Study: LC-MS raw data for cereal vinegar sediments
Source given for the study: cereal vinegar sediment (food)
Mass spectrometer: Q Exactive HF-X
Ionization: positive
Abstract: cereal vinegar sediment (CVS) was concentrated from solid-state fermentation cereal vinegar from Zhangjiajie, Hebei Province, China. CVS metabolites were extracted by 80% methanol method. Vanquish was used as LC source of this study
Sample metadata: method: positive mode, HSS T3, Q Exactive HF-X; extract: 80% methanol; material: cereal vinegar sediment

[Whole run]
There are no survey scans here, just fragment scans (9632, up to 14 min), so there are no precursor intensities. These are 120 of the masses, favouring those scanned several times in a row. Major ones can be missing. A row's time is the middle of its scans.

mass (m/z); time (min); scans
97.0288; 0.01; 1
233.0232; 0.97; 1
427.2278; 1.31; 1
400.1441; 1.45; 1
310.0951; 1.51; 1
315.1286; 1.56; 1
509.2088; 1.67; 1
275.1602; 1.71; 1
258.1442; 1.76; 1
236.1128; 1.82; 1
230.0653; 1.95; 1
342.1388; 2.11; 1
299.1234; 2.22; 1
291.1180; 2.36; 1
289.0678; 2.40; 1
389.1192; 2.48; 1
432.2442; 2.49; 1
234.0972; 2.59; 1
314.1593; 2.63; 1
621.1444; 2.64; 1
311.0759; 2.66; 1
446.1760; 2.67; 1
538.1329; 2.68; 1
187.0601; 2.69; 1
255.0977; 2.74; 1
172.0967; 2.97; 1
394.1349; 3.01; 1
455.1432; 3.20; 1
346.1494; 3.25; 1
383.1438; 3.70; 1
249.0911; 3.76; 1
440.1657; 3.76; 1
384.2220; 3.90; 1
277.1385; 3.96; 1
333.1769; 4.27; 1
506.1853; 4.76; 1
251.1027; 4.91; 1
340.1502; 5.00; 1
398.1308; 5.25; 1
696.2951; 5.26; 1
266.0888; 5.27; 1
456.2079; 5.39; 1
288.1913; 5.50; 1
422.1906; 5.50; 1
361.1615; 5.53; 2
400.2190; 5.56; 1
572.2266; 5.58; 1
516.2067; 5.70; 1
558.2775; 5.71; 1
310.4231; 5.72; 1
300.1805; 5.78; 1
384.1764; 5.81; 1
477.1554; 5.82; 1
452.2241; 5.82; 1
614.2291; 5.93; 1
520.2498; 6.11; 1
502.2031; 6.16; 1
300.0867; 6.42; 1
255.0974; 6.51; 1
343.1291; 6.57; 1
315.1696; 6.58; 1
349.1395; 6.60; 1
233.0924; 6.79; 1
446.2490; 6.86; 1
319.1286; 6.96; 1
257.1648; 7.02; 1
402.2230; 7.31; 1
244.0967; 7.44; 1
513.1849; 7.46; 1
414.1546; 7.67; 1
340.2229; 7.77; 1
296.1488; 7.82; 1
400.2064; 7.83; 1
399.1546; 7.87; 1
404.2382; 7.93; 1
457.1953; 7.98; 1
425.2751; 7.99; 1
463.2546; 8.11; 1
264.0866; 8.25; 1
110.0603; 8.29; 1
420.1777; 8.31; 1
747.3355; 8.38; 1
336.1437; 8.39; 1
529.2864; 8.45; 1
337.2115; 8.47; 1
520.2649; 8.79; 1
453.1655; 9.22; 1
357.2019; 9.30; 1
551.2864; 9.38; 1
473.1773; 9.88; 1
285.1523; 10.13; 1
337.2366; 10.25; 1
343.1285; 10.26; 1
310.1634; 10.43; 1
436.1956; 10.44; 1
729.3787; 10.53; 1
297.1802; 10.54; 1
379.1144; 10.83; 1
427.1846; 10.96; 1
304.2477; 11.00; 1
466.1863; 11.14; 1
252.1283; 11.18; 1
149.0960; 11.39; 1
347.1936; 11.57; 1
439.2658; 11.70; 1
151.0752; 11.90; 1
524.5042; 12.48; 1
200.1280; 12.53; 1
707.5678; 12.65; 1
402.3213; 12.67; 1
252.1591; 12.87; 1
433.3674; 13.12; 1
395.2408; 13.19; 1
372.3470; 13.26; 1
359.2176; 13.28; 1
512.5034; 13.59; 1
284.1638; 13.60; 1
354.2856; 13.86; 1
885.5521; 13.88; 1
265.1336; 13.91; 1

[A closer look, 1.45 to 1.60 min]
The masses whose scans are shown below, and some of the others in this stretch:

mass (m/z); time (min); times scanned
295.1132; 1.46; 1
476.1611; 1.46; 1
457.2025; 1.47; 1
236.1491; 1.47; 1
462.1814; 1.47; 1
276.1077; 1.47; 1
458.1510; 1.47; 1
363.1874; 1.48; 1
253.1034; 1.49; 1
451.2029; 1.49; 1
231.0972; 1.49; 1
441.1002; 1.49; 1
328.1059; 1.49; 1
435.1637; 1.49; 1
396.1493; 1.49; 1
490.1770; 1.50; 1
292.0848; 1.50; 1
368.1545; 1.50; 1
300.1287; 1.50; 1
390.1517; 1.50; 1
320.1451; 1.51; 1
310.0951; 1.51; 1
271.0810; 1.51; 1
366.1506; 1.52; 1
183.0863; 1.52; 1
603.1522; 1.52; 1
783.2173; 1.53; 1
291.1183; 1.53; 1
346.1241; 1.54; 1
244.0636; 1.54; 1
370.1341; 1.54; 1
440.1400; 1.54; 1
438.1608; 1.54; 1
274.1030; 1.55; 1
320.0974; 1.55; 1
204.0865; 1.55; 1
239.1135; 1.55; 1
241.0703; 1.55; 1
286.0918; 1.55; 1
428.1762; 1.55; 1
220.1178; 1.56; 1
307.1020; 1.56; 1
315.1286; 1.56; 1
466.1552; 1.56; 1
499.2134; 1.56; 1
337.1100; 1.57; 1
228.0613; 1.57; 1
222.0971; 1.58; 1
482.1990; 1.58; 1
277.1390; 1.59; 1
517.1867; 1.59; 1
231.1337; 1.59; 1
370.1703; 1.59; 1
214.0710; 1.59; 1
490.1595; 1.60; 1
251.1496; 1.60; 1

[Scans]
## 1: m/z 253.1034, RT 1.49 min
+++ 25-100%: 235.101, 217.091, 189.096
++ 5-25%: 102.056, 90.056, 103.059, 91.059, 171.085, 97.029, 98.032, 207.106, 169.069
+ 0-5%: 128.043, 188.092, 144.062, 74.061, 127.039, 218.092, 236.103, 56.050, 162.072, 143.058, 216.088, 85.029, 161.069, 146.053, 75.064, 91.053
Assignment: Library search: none. No confident formula. Low-mass fragments fit 102.056 C4H8NO2+, 97.029 C5H5O2+, 90.056 C3H8NO2+.

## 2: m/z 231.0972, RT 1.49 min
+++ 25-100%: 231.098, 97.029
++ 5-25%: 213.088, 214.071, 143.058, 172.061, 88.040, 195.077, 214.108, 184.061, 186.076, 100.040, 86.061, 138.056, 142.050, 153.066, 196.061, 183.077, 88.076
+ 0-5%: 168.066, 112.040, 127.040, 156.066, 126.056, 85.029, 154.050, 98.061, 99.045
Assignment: Ion formula C9H15N2O5+; adduct and structure open. Estimated probability 0.99.
Assigned peaks:
- m/z 85.029 C4H5O2+
- m/z 86.061 C4H8NO+
- m/z 88.040 C3H6NO2+
- m/z 88.076 C4H10NO+
- m/z 97.029 C5H5O2+
- m/z 98.061 C5H8NO+
- m/z 99.045 C5H7O2+
- m/z 100.040 C4H6NO2+
- m/z 112.040 C5H6NO2+
- m/z 126.056 C6H8NO2+
- m/z 127.040 C6H7O3+
- m/z 138.056 C7H8NO2+ (loss of C2H7NO3)
- m/z 142.050 C6H8NO3+ (loss of C3H7NO2)
- m/z 153.066 C7H9N2O2+ (loss of C2H6O3)
- m/z 154.050 C7H8NO3+ (loss of C2H7NO2)
- m/z 156.066 C7H10NO3+ (loss of C2H5NO2)
- m/z 168.066 C8H10NO3+ (loss of CH5NO2)
- m/z 172.061 C7H10NO4+ (loss of C2H5NO)
- m/z 183.077 C8H11N2O3+ (loss of CH4O2)
- m/z 184.061 C8H10NO4+ (loss of CH5NO)
- m/z 186.076 C8H12NO4+ (loss of CH3NO)
- m/z 195.077 C9H11N2O3+ (loss of 2 H2O)
- m/z 196.061 C9H10NO4+ (loss of H2O + NH3)
- m/z 213.088 C9H13N2O4+ (loss of H2O)
- m/z 214.071 C9H12NO5+ (loss of NH3)
- m/z 231.098 C9H15N2O5+ (precursor)

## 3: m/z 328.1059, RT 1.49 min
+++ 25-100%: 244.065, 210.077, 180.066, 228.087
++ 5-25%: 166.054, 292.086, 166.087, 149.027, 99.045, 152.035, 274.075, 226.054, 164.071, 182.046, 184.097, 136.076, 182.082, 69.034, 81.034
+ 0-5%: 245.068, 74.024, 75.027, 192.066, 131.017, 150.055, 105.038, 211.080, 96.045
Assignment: Ion C11H22NO8S+, likely [M+H]+ of C11H21NO8S; structure open. Estimated probability 0.92. Likely class: Carboxylic acids and derivatives.
Assigned peaks:
- m/z 69.034 C4H5O+
- m/z 74.024 C2H4NO2+
- m/z 75.027 C3H7S+
- m/z 81.034 C5H5O+
- m/z 99.045 C5H7O2+
- m/z 131.017 C5H7O2S+
- m/z 136.076 C8H10NO+
- m/z 149.027 C5H9O3S+
- m/z 150.055 C8H8NO2+
- m/z 152.035 C7H6NO3+
- m/z 164.071 C9H10NO2+
- m/z 166.054 C5H12NO3S+
- m/z 166.087 C9H12NO2+
- m/z 180.066 C9H10NO3+
- m/z 182.046 C8H8NO4+
- m/z 182.082 C9H12NO3+
- m/z 184.097 C9H14NO3+
- m/z 192.066 C10H10NO3+
- m/z 210.077 C10H12NO4+
- m/z 226.054 C10H12NO3S+
- m/z 228.087 C10H14NO5+
- m/z 244.065 C10H14NO4S+
- m/z 274.075 C11H16NO5S+ (loss of 3 H2O)
- m/z 292.086 C11H18NO6S+ (loss of 2 H2O)
Chance of each structure for C11H21NO8S [M+H]+:
- CS(=O)CCC(NCC(=O)C(O)C(O)C(O)CO)C(=O)O (in silico) (0.13)
- something else (0.87)

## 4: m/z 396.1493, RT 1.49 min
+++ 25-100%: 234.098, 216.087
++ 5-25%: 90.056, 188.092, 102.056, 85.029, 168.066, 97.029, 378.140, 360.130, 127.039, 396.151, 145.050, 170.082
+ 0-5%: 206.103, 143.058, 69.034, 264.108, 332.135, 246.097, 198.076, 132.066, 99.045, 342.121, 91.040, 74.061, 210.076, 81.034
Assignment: Ion formula C15H26NO11+; adduct and structure open. Estimated probability 1.00.
Assigned peaks:
- m/z 85.029 C4H5O2+
- m/z 90.056 C3H8NO2+
- m/z 97.029 C5H5O2+
- m/z 102.056 C4H8NO2+
- m/z 127.039 C6H7O3+
- m/z 145.050 C6H9O4+
- m/z 168.066 C8H10NO3+
- m/z 170.082 C8H12NO3+
- m/z 188.092 C8H14NO4+
- m/z 206.103 C8H16NO5+
- m/z 216.087 C9H14NO5+
- m/z 234.098 C9H16NO6+
- m/z 360.130 C15H22NO9+ (loss of 2 H2O)
- m/z 396.151 C15H26NO11+ (precursor)

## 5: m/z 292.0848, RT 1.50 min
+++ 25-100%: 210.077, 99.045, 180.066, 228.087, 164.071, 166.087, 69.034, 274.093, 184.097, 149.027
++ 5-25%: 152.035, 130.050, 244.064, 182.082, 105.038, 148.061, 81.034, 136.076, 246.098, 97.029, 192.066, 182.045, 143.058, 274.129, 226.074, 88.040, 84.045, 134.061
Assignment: Comes out with scan 3, and together they fit one molecule, C11H21NO8S, as [M+H]+ there and [M+H-2H2O]+ here. From this scan alone: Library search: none. Tentative formulas, best first: C11H18NO6S+ 0.85. Top candidate: [M+H]+ of C11H17NO6S. Under C11H18NO6S+: assigned product ions: 246.098 C10H16NO6+, 244.064 C10H14NO4S+, 228.087 C10H14NO5+, 210.077 C10H12NO4+, 192.066 C10H10NO3+, 184.097 C9H14NO3+, 182.082 C9H12NO3+, 182.045 C8H8NO4+, 180.066 C9H10NO3+, 166.087 C9H12NO2+, 164.071 C9H10NO2+, 152.035 C7H6NO3+, 149.027 C5H9O3S+, 148.061 C5H10NO4+, 136.076 C8H10NO+, 134.061 C8H8NO+, 130.050 C5H8NO3+, 105.038 C4H9OS+, 99.045 C5H7O2+, 97.029 C5H5O2+, 88.040 C3H6NO2+, 84.045 C4H6NO+, 81.034 C5H5O+, 69.034 C4H5O+.

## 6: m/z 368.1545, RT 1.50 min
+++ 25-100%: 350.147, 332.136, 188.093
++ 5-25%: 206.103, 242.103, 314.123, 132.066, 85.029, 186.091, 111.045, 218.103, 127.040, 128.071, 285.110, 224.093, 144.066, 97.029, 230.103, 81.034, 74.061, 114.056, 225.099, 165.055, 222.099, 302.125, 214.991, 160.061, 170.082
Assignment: Ion formula C14H26NO10+; adduct and structure open. Estimated probability 1.00.
Assigned peaks:
- m/z 74.061 C3H8NO+
- m/z 81.034 C5H5O+
- m/z 85.029 C4H5O2+
- m/z 97.029 C5H5O2+
- m/z 111.045 C6H7O2+
- m/z 114.056 C5H8NO2+
- m/z 127.040 C6H7O3+
- m/z 128.071 C6H10NO2+
- m/z 132.066 C5H10NO3+
- m/z 144.066 C6H10NO3+
- m/z 160.061 C6H10NO4+
- m/z 165.055 C9H9O3+
- m/z 170.082 C8H12NO3+
- m/z 188.093 C8H14NO4+
- m/z 206.103 C8H16NO5+
- m/z 218.103 C9H16NO5+
- m/z 222.099 C8H16NO6+
- m/z 224.093 C11H14NO4+
- m/z 225.099 C8H17O7+
- m/z 230.103 C10H16NO5+
- m/z 242.103 C11H16NO5+
- m/z 302.125 C13H20NO7+
- m/z 332.136 C14H22NO8+ (loss of 2 H2O)
- m/z 350.147 C14H24NO9+ (loss of H2O)

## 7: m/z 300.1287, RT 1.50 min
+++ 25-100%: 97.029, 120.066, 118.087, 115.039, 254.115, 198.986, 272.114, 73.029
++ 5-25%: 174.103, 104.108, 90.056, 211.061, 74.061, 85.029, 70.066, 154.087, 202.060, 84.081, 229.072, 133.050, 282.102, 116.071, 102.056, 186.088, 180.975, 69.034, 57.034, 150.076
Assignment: Ion formula C10H22NO9+; adduct and structure open. Another ion of the same compound would help confirm this. Estimated probability 0.91.
Assigned peaks:
- m/z 57.034 C3H5O+
- m/z 69.034 C4H5O+
- m/z 70.066 C4H8N+
- m/z 73.029 C3H5O2+
- m/z 74.061 C3H8NO+
- m/z 84.081 C5H10N+
- m/z 85.029 C4H5O2+
- m/z 90.056 C3H8NO2+
- m/z 97.029 C5H5O2+
- m/z 102.056 C4H8NO2+
- m/z 104.108 C5H14NO+
- m/z 115.039 C5H7O3+
- m/z 116.071 C5H10NO2+
- m/z 118.087 C5H12NO2+
- m/z 120.066 C4H10NO3+
- m/z 133.050 C5H9O4+
- m/z 150.076 C5H12NO4+
- m/z 154.087 C8H12NO2+
- m/z 211.061 C10H11O5+
- m/z 229.072 C10H13O6+

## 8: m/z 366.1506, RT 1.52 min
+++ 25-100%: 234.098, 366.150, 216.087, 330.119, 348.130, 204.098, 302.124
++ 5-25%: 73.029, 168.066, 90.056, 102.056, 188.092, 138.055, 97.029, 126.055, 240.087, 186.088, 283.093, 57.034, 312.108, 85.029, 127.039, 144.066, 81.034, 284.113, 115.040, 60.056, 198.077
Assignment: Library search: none. No confident formula. Precursor loses C6H10O5 to 204.098. Low-mass fragments fit 144.066 C6H10NO3+, 138.055 C7H8NO2+, 127.039 C6H7O3+, 126.055 C6H8NO2+, 115.040 C5H7O3+, 102.056 C4H8NO2+, 97.029 C5H5O2+, 90.056 C3H8NO2+, 85.029 C4H5O2+, 81.034 C5H5O+, 73.029 C3H5O2+.

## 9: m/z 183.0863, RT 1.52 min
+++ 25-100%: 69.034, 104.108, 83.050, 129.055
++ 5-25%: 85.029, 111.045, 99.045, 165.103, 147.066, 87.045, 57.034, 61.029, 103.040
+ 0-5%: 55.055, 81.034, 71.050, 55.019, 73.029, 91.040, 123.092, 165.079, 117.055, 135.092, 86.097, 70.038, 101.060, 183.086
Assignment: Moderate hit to Mannitol, OCC(O)C(O)C(O)C(O)CO; C6H14O6 as [M+H]+. The formula is firmer than the structure.
Assigned peaks:
- m/z 55.019 C3H3O+
- m/z 55.055 C4H7+
- m/z 57.034 C3H5O+
- m/z 61.029 C2H5O2+
- m/z 69.034 C4H5O+
- m/z 71.050 C4H7O+
- m/z 73.029 C3H5O2+
- m/z 81.034 C5H5O+
- m/z 83.050 C5H7O+
- m/z 85.029 C4H5O2+
- m/z 87.045 C4H7O2+
- m/z 91.040 C3H7O3+ (loss of C3H8O3)
- m/z 99.045 C5H7O2+
- m/z 101.060 C5H9O2+
- m/z 103.040 C4H7O3+
- m/z 111.045 C6H7O2+
- m/z 117.055 C5H9O3+
- m/z 129.055 C6H9O3+ (loss of 3 H2O)
- m/z 147.066 C6H11O4+ (loss of 2 H2O)
- m/z 183.086 C6H15O6+ (precursor)

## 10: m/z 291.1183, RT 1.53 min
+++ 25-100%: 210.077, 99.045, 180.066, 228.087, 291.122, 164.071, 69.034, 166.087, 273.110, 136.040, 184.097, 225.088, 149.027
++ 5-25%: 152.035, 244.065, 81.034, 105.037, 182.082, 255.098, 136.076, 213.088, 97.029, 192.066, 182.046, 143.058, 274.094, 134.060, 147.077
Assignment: Ion C11H19N2O7+, likely [M+H]+ of C11H18N2O7; structure open. Estimated probability 0.83. Likely class: Carboxylic acids and derivatives.
Assigned peaks:
- m/z 69.034 C4H5O+
- m/z 81.034 C5H5O+
- m/z 97.029 C5H5O2+
- m/z 99.045 C5H7O2+
- m/z 134.060 C8H8NO+
- m/z 136.040 C7H6NO2+
- m/z 136.076 C8H10NO+
- m/z 147.077 C5H11N2O3+
- m/z 152.035 C7H6NO3+
- m/z 164.071 C9H10NO2+
- m/z 166.087 C9H12NO2+
- m/z 180.066 C9H10NO3+
- m/z 182.046 C8H8NO4+
- m/z 182.082 C9H12NO3+
- m/z 184.097 C9H14NO3+
- m/z 192.066 C10H10NO3+
- m/z 210.077 C10H12NO4+
- m/z 213.088 C9H13N2O4+ (loss of C2H6O3)
- m/z 225.088 C10H13N2O4+
- m/z 228.087 C10H14NO5+ (loss of CH5NO2)
- m/z 255.098 C11H15N2O5+ (loss of 2 H2O)
- m/z 273.110 C11H17N2O6+ (loss of H2O)
- m/z 274.094 C11H16NO7+ (loss of NH3)
- m/z 291.122 C11H19N2O7+ (precursor)
Chance of each structure:
- Chrysopine, NC(=O)CCC1NCC2(OCC(O)C(O)C2O)OC1=O as [M+H]+ (0.42)
- NC(=O)CCC(NC(CCCC(=O)O)C(=O)O)C(=O)O as [M+H]+ (0.22)
- NC(=O)CCC1NCC(C(=O)C(O)C(O)CO)OC1=O as [M+H]+ (in silico) (0.03)
- NC(=O)CCC(NCC(=O)C(O)C(O)C(O)CO)C(=O)O as [M+H-H2O]+ (0.03)
- something else (0.30)

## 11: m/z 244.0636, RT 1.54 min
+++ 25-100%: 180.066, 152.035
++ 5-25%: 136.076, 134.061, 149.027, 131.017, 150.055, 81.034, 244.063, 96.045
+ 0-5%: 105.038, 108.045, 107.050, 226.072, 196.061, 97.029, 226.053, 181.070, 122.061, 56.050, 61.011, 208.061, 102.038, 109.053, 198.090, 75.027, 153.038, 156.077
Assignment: Ion formula C10H14NO4S+; adduct and structure open. Estimated probability 0.99.
Assigned peaks:
- m/z 81.034 C5H5O+
- m/z 96.045 C5H6NO+
- m/z 105.038 C4H9OS+
- m/z 108.045 C6H6NO+
- m/z 131.017 C5H7O2S+
- m/z 134.061 C8H8NO+
- m/z 136.076 C8H10NO+
- m/z 149.027 C5H9O3S+ (loss of C5H5NO)
- m/z 150.055 C8H8NO2+ (loss of C2H6O2S)
- m/z 152.035 C7H6NO3+ (loss of C3H8OS)
- m/z 180.066 C9H10NO3+ (loss of CH4OS)
- m/z 244.063 C10H14NO4S+ (precursor)

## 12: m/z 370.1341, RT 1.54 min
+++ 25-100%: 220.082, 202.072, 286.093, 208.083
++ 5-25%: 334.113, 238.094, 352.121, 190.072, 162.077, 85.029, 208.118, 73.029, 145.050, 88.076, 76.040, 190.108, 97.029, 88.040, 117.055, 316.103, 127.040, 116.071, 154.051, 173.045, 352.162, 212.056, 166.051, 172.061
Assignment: Ion C13H24NO11+, likely [M+H]+ of C13H23NO11; structure open. Estimated probability 0.93.
Assigned peaks:
- m/z 73.029 C3H5O2+
- m/z 76.040 C2H6NO2+
- m/z 85.029 C4H5O2+
- m/z 88.040 C3H6NO2+
- m/z 88.076 C4H10NO+
- m/z 97.029 C5H5O2+
- m/z 116.071 C5H10NO2+
- m/z 117.055 C5H9O3+
- m/z 127.040 C6H7O3+
- m/z 145.050 C6H9O4+
- m/z 154.051 C7H8NO3+
- m/z 162.077 C6H12NO4+
- m/z 166.051 C8H8NO3+
- m/z 172.061 C7H10NO4+
- m/z 173.045 C7H9O5+
- m/z 190.072 C7H12NO5+
- m/z 190.108 C8H16NO4+
- m/z 202.072 C8H12NO5+
- m/z 208.083 C7H14NO6+
- m/z 208.118 C8H18NO5+
- m/z 220.082 C8H14NO6+
- m/z 238.094 C8H16NO7+
- m/z 286.093 C12H16NO7+

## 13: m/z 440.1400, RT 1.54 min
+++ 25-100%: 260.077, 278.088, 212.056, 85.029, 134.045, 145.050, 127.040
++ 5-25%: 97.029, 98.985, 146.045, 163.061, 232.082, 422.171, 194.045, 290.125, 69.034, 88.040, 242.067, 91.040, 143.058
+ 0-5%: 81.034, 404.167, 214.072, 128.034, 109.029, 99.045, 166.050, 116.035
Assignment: Ion formula C16H26NO13+; adduct and structure open. Another ion of the same compound would help confirm this. Estimated probability 0.92.
Assigned peaks:
- m/z 69.034 C4H5O+
- m/z 81.034 C5H5O+
- m/z 85.029 C4H5O2+
- m/z 88.040 C3H6NO2+
- m/z 91.040 C3H7O3+
- m/z 97.029 C5H5O2+
- m/z 99.045 C5H7O2+
- m/z 109.029 C6H5O2+
- m/z 127.040 C6H7O3+
- m/z 128.034 C5H6NO3+
- m/z 134.045 C4H8NO4+
- m/z 145.050 C6H9O4+
- m/z 146.045 C5H8NO4+
- m/z 163.061 C6H11O5+
- m/z 194.045 C9H8NO4+
- m/z 212.056 C9H10NO5+
- m/z 214.072 C9H12NO5+
- m/z 232.082 C9H14NO6+
- m/z 242.067 C10H12NO6+
- m/z 260.077 C10H14NO7+
- m/z 278.088 C10H16NO8+
- m/z 290.125 C12H20NO7+

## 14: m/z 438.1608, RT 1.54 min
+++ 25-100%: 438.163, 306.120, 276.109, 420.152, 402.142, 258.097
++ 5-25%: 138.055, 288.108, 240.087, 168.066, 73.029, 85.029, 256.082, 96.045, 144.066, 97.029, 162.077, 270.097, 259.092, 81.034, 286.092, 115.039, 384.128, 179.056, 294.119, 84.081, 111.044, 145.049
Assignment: Ion formula C17H28NO12+; adduct and structure open. Estimated probability 0.97.
Assigned peaks:
- m/z 73.029 C3H5O2+
- m/z 81.034 C5H5O+
- m/z 84.081 C5H10N+
- m/z 85.029 C4H5O2+
- m/z 96.045 C5H6NO+
- m/z 97.029 C5H5O2+
- m/z 111.044 C6H7O2+
- m/z 115.039 C5H7O3+
- m/z 138.055 C7H8NO2+
- m/z 144.066 C6H10NO3+
- m/z 145.049 C6H9O4+
- m/z 162.077 C6H12NO4+
- m/z 168.066 C8H10NO3+
- m/z 179.056 C6H11O6+
- m/z 240.087 C11H14NO5+
- m/z 256.082 C11H14NO6+
- m/z 276.109 C11H18NO7+
- m/z 294.119 C11H20NO8+
- m/z 306.120 C12H20NO8+
- m/z 402.142 C17H24NO10+ (loss of 2 H2O)
- m/z 420.152 C17H26NO11+ (loss of H2O)
- m/z 438.163 C17H28NO12+ (precursor)

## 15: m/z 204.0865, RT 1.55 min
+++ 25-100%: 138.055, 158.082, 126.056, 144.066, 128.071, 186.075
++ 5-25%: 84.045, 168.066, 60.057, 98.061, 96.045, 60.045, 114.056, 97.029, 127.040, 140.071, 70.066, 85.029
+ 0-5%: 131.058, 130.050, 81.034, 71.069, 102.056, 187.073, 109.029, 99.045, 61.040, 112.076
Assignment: Ion formula C8H14NO5+; adduct and structure open. Estimated probability 1.00.
Assigned peaks:
- m/z 60.045 C2H6NO+
- m/z 70.066 C4H8N+
- m/z 81.034 C5H5O+
- m/z 84.045 C4H6NO+
- m/z 85.029 C4H5O2+
- m/z 96.045 C5H6NO+
- m/z 97.029 C5H5O2+
- m/z 98.061 C5H8NO+
- m/z 114.056 C5H8NO2+ (loss of C3H6O3)
- m/z 126.056 C6H8NO2+ (loss of C2H6O3)
- m/z 127.040 C6H7O3+ (loss of C2H7NO2)
- m/z 128.071 C6H10NO2+ (loss of C2H4O3)
- m/z 130.050 C5H8NO3+ (loss of C3H6O2)
- m/z 138.055 C7H8NO2+
- m/z 140.071 C7H10NO2+ (loss of CH2O2 + H2O)
- m/z 144.066 C6H10NO3+ (loss of C2H4O2)
- m/z 158.082 C7H12NO3+ (loss of CH2O2)
- m/z 168.066 C8H10NO3+ (loss of 2 H2O)

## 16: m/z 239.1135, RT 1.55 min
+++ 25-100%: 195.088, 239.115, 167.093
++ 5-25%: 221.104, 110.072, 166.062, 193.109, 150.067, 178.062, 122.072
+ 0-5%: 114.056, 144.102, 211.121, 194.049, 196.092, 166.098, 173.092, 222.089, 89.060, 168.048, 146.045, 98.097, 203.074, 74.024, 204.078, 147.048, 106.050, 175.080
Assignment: Ion C10H15N4O3+, likely [M+H]+ of C10H14N4O3; structure open. Estimated probability 0.88. Likely class: Carboxylic acids and derivatives.
Assigned peaks:
- m/z 110.072 C5H8N3+
- m/z 114.056 C5H8NO2+
- m/z 122.072 C6H8N3+
- m/z 144.102 C7H14NO2+ (loss of C3HN3O)
- m/z 150.067 C7H8N3O+ (loss of C3H7NO2)
- m/z 166.062 C7H8N3O2+ (loss of C3H7NO)
- m/z 167.093 C7H11N4O+ (loss of C3H4O2)
- m/z 178.062 C8H8N3O2+ (loss of C2H7NO)
- m/z 193.109 C9H13N4O+ (loss of CH2O2)
- m/z 195.088 C8H11N4O2+ (loss of C2H4O)
- m/z 211.121 C9H15N4O2+ (loss of CO)
- m/z 221.104 C10H13N4O2+ (loss of H2O)
- m/z 239.115 C10H15N4O3+ (precursor)
Chance of each structure for C10H14N4O3 [M+H]+:
- CC(O)C1NC(=O)C(Cc2cnc[nH]2)NC1=O (in silico) (0.16)
- something else (0.84)

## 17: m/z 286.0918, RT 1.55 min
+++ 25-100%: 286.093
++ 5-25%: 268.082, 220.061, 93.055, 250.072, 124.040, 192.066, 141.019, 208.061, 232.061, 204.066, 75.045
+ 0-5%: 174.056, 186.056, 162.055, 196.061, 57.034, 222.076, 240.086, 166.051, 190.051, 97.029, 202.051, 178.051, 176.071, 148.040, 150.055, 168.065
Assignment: Ion formula C12H16NO7+; adduct and structure open. Estimated probability 1.00.
Assigned peaks:
- m/z 57.034 C3H5O+
- m/z 75.045 C3H7O2+
- m/z 93.055 C3H9O3+
- m/z 97.029 C5H5O2+
- m/z 124.040 C6H6NO2+
- m/z 141.019 C6H5O4+
- m/z 148.040 C8H6NO2+
- m/z 150.055 C8H8NO2+
- m/z 162.055 C9H8NO2+
- m/z 166.051 C8H8NO3+
- m/z 168.065 C8H10NO3+
- m/z 174.056 C10H8NO2+
- m/z 176.071 C10H10NO2+
- m/z 178.051 C9H8NO3+
- m/z 186.056 C11H8NO2+
- m/z 190.051 C10H8NO3+
- m/z 192.066 C10H10NO3+ (loss of C2H6O4)
- m/z 196.061 C9H10NO4+ (loss of C3H6O3)
- m/z 202.051 C11H8NO3+
- m/z 204.066 C11H10NO3+
- m/z 208.061 C10H10NO4+ (loss of C2H6O3)
- m/z 220.061 C11H10NO4+
- m/z 222.076 C11H12NO4+ (loss of CH2O2 + H2O)
- m/z 232.061 C12H10NO4+ (loss of 3 H2O)
- m/z 250.072 C12H12NO5+ (loss of 2 H2O)
- m/z 268.082 C12H14NO6+ (loss of H2O)
- m/z 286.093 C12H16NO7+ (precursor)

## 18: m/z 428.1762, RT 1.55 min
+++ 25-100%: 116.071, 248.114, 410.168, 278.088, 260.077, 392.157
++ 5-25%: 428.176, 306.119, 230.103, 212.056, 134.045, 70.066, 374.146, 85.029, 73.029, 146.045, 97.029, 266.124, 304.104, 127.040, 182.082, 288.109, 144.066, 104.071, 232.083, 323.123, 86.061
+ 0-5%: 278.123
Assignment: Ion C16H30NO12+, likely [M+H]+ of C16H29NO12; structure open. Estimated probability 0.93.
Assigned peaks:
- m/z 70.066 C4H8N+
- m/z 73.029 C3H5O2+
- m/z 85.029 C4H5O2+
- m/z 86.061 C4H8NO+
- m/z 97.029 C5H5O2+
- m/z 104.071 C4H10NO2+
- m/z 116.071 C5H10NO2+
- m/z 127.040 C6H7O3+
- m/z 134.045 C4H8NO4+
- m/z 144.066 C6H10NO3+
- m/z 146.045 C5H8NO4+
- m/z 182.082 C9H12NO3+
- m/z 212.056 C9H10NO5+
- m/z 230.103 C10H16NO5+
- m/z 232.083 C9H14NO6+
- m/z 248.114 C10H18NO6+
- m/z 266.124 C10H20NO7+
- m/z 278.088 C10H16NO8+
- m/z 306.119 C12H20NO8+
- m/z 374.146 C16H24NO9+ (loss of 3 H2O)
- m/z 392.157 C16H26NO10+ (loss of 2 H2O)
- m/z 410.168 C16H28NO11+ (loss of H2O)
- m/z 428.176 C16H30NO12+ (precursor)

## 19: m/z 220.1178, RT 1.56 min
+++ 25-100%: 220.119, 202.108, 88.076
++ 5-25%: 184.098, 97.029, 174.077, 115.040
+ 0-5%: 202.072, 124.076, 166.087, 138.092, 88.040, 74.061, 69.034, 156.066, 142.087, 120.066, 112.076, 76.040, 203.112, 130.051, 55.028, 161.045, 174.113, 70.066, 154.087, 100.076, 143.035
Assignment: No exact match. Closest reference: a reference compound, CCNC(C=O)C(O)C(O)C(O)CO ([M+H]+ 208.1179), shifted by +12.0000 (+C). Formula C9H17NO5, [M+H]+. Treat the relationship as a lead only.
Assigned peaks:
- m/z 70.066 C4H8N+
- m/z 88.076 C4H10NO+
- m/z 97.029 C5H5O2+
- m/z 100.076 C5H10NO+
- m/z 112.076 C6H10NO+
- m/z 124.076 C7H10NO+
- m/z 138.092 C8H12NO+
- m/z 142.087 C7H12NO2+ (loss of C2H6O3)
- m/z 154.087 C8H12NO2+
- m/z 166.087 C9H12NO2+ (loss of 3 H2O)
- m/z 184.098 C9H14NO3+ (loss of 2 H2O)
- m/z 202.108 C9H16NO4+ (loss of H2O)
- m/z 220.119 C9H18NO5+ (precursor)

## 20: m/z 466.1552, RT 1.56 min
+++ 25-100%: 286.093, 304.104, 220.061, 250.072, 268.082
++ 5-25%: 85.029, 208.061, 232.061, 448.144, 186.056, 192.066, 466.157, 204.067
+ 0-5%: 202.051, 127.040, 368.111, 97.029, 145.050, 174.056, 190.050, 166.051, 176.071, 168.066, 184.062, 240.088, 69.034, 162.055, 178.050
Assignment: Ion formula C18H28NO13+; adduct and structure open. Estimated probability 0.99. Likely class: Organooxygen compounds.
Assigned peaks:
- m/z 85.029 C4H5O2+
- m/z 97.029 C5H5O2+
- m/z 127.040 C6H7O3+
- m/z 186.056 C11H8NO2+
- m/z 192.066 C10H10NO3+
- m/z 202.051 C11H8NO3+
- m/z 204.067 C11H10NO3+
- m/z 208.061 C10H10NO4+
- m/z 220.061 C11H10NO4+
- m/z 232.061 C12H10NO4+
- m/z 250.072 C12H12NO5+
- m/z 268.082 C12H14NO6+
- m/z 286.093 C12H16NO7+
- m/z 304.104 C12H18NO8+
- m/z 466.157 C18H28NO13+ (precursor)

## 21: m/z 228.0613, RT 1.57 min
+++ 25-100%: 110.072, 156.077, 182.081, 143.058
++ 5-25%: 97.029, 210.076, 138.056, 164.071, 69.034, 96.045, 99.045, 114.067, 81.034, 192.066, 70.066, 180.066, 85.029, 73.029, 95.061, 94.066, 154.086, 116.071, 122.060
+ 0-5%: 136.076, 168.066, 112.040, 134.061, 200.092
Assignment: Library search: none. No confident formula. Low-mass fragments fit 156.077 C6H10N3O2+, 114.067 C4H8N3O+, 110.072 C5H8N3+, 99.045 C5H7O2+, 97.029 C5H5O2+, 96.045 C5H6NO+, 95.061 C5H7N2+, 85.029 C4H5O2+, 73.029 C3H5O2+, 70.066 C4H8N+, 69.034 C4H5O+. Commonly read as 110.072 (histidine immonium), though other structures fit.

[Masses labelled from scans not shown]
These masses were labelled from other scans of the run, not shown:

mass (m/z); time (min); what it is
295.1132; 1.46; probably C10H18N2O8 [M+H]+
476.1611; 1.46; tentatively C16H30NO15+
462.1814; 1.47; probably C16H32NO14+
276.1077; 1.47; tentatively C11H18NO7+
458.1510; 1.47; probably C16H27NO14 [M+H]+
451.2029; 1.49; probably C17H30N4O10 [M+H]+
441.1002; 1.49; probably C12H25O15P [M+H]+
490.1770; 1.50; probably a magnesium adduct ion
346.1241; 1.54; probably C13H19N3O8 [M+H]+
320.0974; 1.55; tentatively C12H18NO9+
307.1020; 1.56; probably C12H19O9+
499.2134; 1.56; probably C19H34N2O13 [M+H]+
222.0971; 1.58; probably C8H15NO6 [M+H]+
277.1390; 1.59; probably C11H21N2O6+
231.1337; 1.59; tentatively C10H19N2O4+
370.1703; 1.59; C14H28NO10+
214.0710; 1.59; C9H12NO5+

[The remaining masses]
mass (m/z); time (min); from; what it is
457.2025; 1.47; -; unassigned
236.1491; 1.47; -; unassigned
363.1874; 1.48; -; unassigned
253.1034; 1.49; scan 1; unassigned
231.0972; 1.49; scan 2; C9H15N2O5+
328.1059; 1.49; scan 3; probably C11H21NO8S [M+H]+
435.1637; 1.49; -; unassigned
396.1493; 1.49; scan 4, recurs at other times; C15H26NO11+ (perhaps background, or a peak's tail)
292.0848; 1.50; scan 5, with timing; probably [M+H-2H2O]+ of the molecule that gives 328.1059 (C11H21NO8S)
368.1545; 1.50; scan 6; C14H26NO10+
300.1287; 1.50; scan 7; probably C10H22NO9+
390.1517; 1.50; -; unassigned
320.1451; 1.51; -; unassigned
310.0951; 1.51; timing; probably [M+H-H2O]+ of the molecule that gives 328.1059 (C11H21NO8S)
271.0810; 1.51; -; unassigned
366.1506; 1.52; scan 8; unassigned
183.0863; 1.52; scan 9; tentatively Mannitol or an isomer, C6H14O6 [M+H]+
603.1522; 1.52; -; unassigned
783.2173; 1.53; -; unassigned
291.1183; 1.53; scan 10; probably C11H18N2O7 [M+H]+
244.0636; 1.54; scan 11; C10H14NO4S+
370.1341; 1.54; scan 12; probably C13H23NO11 [M+H]+
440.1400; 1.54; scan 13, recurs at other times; probably C16H26NO13+ (perhaps background, or a peak's tail)
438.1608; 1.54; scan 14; C17H28NO12+
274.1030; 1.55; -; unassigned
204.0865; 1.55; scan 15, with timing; probably [M+H-H2O]+ of the molecule that gives 222.0971 (C8H15NO6)
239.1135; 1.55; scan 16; probably C10H14N4O3 [M+H]+
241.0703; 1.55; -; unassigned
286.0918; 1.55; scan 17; C12H16NO7+
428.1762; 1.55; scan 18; probably C16H29NO12 [M+H]+
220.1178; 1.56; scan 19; probably C9H17NO5 [M+H]+
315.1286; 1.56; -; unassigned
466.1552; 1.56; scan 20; C18H28NO13+
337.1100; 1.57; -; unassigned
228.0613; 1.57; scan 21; unassigned
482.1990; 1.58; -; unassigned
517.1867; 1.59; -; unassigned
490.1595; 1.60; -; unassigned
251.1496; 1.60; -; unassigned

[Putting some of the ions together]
- At 1.49 min, 3 masses probably come from one molecule, C11H21NO8S: 328.1059 [M+H]+, 310.0951 [M+H-H2O]+ and 292.0848 [M+H-2H2O]+.
- At 1.58 min, 2 masses probably come from one molecule, C8H15NO6: 222.0971 [M+H]+ and 204.0865 [M+H-H2O]+.